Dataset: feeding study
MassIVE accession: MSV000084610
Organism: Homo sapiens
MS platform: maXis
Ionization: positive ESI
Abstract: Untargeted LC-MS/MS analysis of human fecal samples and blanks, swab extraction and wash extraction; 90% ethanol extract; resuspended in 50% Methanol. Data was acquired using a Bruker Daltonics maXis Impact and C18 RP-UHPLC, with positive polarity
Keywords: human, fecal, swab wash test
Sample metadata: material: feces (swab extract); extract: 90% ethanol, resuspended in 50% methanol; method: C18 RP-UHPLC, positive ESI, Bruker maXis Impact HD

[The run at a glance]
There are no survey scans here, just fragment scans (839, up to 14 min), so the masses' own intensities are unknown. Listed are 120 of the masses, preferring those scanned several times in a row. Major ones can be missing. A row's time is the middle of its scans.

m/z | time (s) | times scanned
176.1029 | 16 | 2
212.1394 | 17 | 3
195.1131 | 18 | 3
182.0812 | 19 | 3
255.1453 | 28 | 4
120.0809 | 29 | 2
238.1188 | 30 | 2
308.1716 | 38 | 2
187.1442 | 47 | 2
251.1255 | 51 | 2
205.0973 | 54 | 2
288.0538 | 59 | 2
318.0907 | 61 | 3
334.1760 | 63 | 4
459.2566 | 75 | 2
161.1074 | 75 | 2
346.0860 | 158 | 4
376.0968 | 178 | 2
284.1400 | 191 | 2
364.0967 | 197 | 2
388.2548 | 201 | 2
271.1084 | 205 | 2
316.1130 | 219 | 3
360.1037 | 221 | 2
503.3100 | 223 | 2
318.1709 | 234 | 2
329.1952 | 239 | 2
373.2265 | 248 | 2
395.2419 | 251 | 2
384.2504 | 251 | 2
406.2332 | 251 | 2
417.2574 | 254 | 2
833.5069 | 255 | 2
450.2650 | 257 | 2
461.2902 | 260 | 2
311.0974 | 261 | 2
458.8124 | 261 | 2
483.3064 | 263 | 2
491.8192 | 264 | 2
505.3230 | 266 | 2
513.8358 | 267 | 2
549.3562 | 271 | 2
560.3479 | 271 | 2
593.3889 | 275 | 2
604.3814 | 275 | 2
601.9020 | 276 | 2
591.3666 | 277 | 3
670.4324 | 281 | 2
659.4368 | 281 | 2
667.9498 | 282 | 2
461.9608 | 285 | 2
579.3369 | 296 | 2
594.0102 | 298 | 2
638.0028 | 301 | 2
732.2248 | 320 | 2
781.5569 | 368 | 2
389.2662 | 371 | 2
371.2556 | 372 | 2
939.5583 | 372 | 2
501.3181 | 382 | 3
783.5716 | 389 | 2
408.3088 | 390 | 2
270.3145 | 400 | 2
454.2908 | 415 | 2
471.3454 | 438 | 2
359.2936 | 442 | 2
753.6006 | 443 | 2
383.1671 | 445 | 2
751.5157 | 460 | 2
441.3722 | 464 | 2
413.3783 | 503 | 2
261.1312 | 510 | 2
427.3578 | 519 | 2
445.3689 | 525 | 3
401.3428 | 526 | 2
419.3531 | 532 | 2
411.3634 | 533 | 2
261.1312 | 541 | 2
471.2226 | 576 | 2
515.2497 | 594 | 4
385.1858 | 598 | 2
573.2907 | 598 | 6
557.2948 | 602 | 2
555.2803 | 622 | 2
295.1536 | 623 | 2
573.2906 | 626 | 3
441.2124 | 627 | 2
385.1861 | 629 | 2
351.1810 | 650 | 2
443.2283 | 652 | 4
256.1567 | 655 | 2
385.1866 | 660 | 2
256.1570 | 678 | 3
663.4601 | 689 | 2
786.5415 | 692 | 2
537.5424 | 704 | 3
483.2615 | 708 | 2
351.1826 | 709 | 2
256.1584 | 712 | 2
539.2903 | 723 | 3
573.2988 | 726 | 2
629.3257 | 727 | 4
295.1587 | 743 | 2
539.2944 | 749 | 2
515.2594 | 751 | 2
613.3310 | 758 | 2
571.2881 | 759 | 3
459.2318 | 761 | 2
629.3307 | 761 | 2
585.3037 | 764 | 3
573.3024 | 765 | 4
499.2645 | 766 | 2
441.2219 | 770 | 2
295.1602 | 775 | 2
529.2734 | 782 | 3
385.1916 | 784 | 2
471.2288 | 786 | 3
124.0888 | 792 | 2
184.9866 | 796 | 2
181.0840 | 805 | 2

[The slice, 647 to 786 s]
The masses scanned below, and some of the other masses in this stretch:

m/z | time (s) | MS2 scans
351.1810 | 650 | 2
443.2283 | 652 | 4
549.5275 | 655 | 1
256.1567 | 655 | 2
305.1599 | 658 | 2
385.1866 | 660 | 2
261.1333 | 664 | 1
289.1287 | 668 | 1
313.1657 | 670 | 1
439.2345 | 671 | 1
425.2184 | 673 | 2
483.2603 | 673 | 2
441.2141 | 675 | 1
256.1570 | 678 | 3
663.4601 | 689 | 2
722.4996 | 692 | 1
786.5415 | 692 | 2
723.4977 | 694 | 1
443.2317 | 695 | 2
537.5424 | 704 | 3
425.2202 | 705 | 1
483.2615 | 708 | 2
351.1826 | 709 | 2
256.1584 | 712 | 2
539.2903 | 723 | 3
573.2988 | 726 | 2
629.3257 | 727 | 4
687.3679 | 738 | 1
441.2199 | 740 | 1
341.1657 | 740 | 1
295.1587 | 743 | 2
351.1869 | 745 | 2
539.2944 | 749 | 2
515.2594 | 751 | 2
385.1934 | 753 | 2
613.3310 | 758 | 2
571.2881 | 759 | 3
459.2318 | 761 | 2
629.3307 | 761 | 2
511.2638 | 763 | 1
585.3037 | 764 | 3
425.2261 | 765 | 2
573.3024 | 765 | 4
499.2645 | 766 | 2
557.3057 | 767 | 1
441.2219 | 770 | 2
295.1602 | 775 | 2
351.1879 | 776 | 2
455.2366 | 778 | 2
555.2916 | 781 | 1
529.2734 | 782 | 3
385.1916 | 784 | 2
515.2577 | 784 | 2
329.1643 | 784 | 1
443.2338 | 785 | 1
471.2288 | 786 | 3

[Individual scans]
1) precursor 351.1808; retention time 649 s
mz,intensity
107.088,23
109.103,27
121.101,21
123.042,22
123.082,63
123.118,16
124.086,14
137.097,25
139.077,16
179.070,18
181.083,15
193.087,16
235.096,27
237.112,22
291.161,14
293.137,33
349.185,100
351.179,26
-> Ion formula probably C17H28NaO6+. A better scan would help confirm this. (p = 0.69).
Fragment ions:
- 121.101 C9H13+
- 123.042 C5H8NaO2+
- 123.118 C9H15+
- 137.097 C9H13O+
- 139.077 C8H11O2+
- 179.070 C10H11O3+
- 181.083 C8H14NaO3+ (loss of C9H14O3)
- 193.087 C11H13O3+
- 235.096 C11H16NaO4+ (loss of C6H12O2)
- 291.161 C17H23O4+
- 351.179 C17H28NaO6+ (precursor)

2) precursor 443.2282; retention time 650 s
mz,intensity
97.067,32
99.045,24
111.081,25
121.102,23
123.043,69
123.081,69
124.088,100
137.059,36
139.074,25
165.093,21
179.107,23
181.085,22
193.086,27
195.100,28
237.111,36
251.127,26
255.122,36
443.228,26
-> Ion formula probably C22H35O9+. This spectrum alone may not be enough to confirm it. (p = 0.55).
Fragment ions:
- 99.045 C5H7O2+
- 111.081 C7H11O+
- 121.102 C9H13+
- 123.043 C7H7O2+
- 123.081 C8H11O+
- 137.059 C8H9O2+
- 139.074 C8H11O2+
- 179.107 C11H15O2+
- 181.085 C10H13O3+
- 193.086 C11H13O3+
- 195.100 C11H15O3+
- 237.111 C13H17O4+
- 251.127 C14H19O4+ (loss of C8H16O5)
- 255.122 C13H19O5+ (loss of C9H16O4)
- 443.228 C22H35O9+ (precursor)

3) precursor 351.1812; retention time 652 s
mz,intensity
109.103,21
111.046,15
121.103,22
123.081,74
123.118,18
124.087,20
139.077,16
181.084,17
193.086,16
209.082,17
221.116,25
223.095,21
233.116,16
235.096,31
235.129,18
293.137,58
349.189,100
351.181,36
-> Ion formula probably C17H28NaO6+. A better scan would help confirm this. (p = 0.64).
Fragment ions:
- 109.103 C8H13+
- 121.103 C9H13+
- 123.081 C8H11O+
- 123.118 C9H15+
- 193.086 C11H13O3+
- 209.082 C11H13O4+
- 235.096 C11H16NaO4+ (loss of C6H12O2)
- 235.129 C12H20NaO3+ (loss of C5H8O3)
- 351.181 C17H28NaO6+ (precursor)

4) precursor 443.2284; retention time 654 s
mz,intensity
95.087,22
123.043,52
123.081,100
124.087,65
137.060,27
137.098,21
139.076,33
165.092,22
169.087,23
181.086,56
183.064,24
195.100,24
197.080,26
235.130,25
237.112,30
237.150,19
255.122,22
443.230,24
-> Ion formula probably C22H35O9+. This spectrum alone may not be enough to confirm it. (p = 0.55).
Fragment ions:
- 95.087 C7H11+
- 123.043 C7H7O2+
- 123.081 C8H11O+
- 137.060 C8H9O2+
- 139.076 C8H11O2+
- 165.092 C10H13O2+
- 169.087 C9H13O3+
- 181.086 C10H13O3+
- 183.064 C9H11O4+
- 195.100 C11H15O3+
- 197.080 C10H13O4+
- 235.130 C14H19O3+
- 237.112 C13H17O4+
- 237.150 C14H21O3+
- 255.122 C13H19O5+ (loss of C9H16O4)
- 443.230 C22H35O9+ (precursor)

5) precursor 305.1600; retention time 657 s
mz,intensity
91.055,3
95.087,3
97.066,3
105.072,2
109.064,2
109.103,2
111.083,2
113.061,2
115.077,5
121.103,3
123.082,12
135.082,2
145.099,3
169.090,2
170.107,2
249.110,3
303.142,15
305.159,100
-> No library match. No confident formula. Small ions: 109.103 C8H13+, 95.087 C7H11+.

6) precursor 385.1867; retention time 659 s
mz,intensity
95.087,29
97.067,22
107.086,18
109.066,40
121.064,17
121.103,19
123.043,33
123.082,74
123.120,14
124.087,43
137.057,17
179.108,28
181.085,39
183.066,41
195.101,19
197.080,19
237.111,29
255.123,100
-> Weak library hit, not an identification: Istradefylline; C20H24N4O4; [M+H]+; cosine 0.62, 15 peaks. Formula candidates: C20H25N4O4+ 0.23. Small ions: 123.082 C8H11O+, 107.086 C8H11+, 95.087 C7H11+.

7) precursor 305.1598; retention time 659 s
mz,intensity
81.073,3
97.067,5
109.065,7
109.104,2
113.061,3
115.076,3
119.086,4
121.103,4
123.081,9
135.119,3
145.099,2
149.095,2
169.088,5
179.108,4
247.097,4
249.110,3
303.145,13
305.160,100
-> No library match. Formula candidates: C15H21N4O3+ 0.10.

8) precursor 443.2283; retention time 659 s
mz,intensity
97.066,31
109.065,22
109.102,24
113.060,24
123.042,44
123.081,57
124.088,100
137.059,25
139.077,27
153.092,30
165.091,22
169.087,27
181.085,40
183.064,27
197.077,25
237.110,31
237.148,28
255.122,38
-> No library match. Formula candidates: C22H35O9+ 0.57. If right, neutral C22H34O9, [M+H]+. Under C22H35O9+: assigned product ions: 255.122 C13H19O5+, 237.148 C14H21O3+, 237.110 C13H17O4+, 183.064 C9H11O4+, 181.085 C10H13O3+, 169.087 C9H13O3+, 165.091 C10H13O2+, 153.092 C9H13O2+, 139.077 C8H11O2+, 137.059 C8H9O2+, 123.081 C8H11O+, 123.042 C7H7O2+, 113.060 C6H9O2+, 109.102 C8H13+, 109.065 C7H9O+, 97.066 C6H9O+.

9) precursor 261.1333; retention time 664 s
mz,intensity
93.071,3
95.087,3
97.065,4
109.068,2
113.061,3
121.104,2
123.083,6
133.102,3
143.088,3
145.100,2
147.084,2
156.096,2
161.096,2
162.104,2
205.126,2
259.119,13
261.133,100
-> Ion formula probably C12H21O6+. A better scan would help confirm this.

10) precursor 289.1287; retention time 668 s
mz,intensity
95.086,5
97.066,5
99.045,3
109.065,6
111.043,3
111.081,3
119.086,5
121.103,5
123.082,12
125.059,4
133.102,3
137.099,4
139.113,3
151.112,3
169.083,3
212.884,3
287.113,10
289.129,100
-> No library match. Formula candidates: C13H21O7+ 0.64; C14H17N4O3+ 0.36. If right, neutral C13H20O7, [M+H]+. Under C13H21O7+: peaks explained: 151.112 C10H15O+, 139.113 C9H15O+, 133.102 C10H13+, 125.059 C7H9O2+, 123.082 C8H11O+, 121.103 C9H13+, 119.086 C9H11+, 111.081 C7H11O+, 111.043 C6H7O2+, 109.065 C7H9O+, 99.045 C5H7O2+, 97.066 C6H9O+, 95.086 C7H11+. Neutral losses: C6H12O6 to 109.065.

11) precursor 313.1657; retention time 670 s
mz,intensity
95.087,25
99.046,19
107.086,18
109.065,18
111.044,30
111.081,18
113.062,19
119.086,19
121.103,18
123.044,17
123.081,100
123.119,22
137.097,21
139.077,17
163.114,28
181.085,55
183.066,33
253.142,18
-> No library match. No confident formula. Small ions: 107.086 C8H11+, 99.046 C5H7O2+, 95.087 C7H11+.

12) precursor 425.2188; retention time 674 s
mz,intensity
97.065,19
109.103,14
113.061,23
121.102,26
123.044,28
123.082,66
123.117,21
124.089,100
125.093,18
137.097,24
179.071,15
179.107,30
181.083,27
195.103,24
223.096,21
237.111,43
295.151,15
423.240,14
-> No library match. Formula candidates: C23H29N4O4+ 0.13. Small ions: 123.082 C8H11O+, 121.102 C9H13+.

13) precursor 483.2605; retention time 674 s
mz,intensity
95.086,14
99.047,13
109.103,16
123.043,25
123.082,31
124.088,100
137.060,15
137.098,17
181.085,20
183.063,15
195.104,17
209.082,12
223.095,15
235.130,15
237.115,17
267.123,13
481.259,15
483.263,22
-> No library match. No confident formula. Small ions: 137.098 C9H13O+, 123.082 C8H11O+, 95.086 C7H11+.

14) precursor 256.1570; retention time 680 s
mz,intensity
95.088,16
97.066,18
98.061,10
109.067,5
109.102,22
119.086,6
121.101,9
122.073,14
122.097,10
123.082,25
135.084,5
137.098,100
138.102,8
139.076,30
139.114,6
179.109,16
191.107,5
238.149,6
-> Ion formula C13H22NO4+; adduct and structure open. Much of the strong signal is not assigned to this ion.

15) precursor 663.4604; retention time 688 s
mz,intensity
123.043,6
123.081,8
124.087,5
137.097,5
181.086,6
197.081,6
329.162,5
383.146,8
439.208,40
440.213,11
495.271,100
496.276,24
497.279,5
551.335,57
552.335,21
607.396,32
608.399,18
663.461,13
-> Ion formula probably C42H64O4P+. A better scan would help confirm this. Much of the strong signal is not assigned to this ion.

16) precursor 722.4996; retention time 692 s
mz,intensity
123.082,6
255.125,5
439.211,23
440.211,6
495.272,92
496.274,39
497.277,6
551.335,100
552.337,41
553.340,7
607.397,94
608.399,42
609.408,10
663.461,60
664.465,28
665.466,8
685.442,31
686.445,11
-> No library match. Formula candidates: C37H73NO10P+ 0.22; C44H68NO7+ 0.10.

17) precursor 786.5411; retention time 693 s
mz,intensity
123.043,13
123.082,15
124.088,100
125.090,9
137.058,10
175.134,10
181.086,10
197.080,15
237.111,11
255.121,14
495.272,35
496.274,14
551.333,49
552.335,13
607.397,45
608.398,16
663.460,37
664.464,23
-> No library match. No confident formula. Small ions: 123.082 C8H11O+.

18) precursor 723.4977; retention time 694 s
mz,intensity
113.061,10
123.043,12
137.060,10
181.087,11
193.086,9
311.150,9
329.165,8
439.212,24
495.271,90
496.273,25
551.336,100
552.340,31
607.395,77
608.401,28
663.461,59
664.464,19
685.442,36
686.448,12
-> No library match. No confident formula.

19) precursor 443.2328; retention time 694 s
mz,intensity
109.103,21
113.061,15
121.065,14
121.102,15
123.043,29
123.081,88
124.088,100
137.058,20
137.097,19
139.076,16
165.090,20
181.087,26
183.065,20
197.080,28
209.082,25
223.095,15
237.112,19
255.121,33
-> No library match. No confident formula. Small ions: 121.102 C9H13+, 113.061 C6H9O2+, 109.103 C8H13+.

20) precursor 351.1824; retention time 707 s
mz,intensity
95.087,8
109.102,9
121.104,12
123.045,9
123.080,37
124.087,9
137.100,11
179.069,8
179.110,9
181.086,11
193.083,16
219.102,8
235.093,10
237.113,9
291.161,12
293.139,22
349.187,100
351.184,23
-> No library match. No confident formula. Neutral losses: C2H4O2 to 291.161. Small ions: 109.102 C8H13+.

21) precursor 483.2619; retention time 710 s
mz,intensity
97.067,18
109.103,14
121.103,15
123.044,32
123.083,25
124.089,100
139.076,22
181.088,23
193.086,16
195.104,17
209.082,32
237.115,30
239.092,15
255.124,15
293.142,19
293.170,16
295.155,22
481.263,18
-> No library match. No confident formula. Small ions: 121.103 C9H13+, 109.103 C8H13+.

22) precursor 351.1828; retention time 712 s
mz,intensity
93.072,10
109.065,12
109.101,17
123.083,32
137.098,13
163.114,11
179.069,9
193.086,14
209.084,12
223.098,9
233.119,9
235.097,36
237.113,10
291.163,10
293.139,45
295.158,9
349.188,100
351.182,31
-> Ion formula probably C19H27O6+. This spectrum alone may not be enough to confirm it. Much of the strong signal is not assigned to this ion.

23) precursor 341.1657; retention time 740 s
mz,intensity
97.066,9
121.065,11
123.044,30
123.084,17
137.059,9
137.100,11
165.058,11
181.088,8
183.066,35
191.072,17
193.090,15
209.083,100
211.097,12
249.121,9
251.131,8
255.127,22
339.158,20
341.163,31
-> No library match. No confident formula. Small ions: 97.066 C6H9O+.

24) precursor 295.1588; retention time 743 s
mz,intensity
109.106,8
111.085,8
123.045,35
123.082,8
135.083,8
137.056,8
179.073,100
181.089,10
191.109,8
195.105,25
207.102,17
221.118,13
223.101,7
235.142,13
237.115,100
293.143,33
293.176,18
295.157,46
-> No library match. Formula candidates: C13H27O5S+ 0.09. Small ions: 123.082 C8H11O+.

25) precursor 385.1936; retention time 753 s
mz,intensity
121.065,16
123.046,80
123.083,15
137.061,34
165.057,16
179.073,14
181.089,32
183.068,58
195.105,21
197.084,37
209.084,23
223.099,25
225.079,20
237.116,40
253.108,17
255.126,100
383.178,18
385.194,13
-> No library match. Formula candidates: C22H29N2O2S+ 0.11.

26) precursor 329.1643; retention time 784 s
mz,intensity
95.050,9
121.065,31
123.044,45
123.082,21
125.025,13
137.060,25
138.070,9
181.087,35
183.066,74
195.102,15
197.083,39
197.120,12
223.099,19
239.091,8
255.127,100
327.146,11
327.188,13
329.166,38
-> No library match. No confident formula. Neutral losses: C5H8O4 to 197.120. Small ions: 123.082 C8H11O+.

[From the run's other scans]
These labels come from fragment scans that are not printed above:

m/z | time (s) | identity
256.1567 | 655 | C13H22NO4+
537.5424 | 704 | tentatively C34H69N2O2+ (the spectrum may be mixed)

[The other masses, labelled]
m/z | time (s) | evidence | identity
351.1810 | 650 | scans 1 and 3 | tentatively C17H28NaO6+
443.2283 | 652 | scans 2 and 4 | tentatively C22H35O9+
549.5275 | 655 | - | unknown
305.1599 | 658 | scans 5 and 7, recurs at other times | unknown (perhaps background, or a peak's tail)
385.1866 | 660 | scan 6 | unknown
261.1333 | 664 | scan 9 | tentatively C12H21O6+
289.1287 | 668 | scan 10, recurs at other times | unknown (perhaps background, or a peak's tail)
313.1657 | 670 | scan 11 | unknown
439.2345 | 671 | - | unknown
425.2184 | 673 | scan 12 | unknown
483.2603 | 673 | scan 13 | unknown
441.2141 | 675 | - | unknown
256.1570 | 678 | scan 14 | probably C13H22NO4+ (the spectrum may be mixed)
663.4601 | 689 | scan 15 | tentatively C42H64O4P+ (the spectrum may be mixed)
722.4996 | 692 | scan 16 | unknown
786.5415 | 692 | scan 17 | unknown
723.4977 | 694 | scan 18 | unknown
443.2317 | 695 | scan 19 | unknown
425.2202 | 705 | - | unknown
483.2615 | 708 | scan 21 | unknown
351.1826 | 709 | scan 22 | tentatively C19H27O6+ (the spectrum may be mixed)
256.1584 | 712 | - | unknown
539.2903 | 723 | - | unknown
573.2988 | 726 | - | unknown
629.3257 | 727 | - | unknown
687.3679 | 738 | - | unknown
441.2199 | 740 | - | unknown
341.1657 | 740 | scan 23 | unknown
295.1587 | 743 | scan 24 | unknown
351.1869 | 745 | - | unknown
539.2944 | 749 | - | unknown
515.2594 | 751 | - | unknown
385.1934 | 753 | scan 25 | unknown
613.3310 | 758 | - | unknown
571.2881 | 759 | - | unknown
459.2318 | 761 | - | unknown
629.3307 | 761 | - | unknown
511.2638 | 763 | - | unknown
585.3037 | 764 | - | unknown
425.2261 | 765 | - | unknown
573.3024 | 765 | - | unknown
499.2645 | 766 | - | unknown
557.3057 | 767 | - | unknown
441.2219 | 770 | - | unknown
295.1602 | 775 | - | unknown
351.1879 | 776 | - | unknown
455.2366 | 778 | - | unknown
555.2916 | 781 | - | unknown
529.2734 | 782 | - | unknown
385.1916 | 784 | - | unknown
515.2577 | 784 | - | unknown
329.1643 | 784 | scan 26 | unknown
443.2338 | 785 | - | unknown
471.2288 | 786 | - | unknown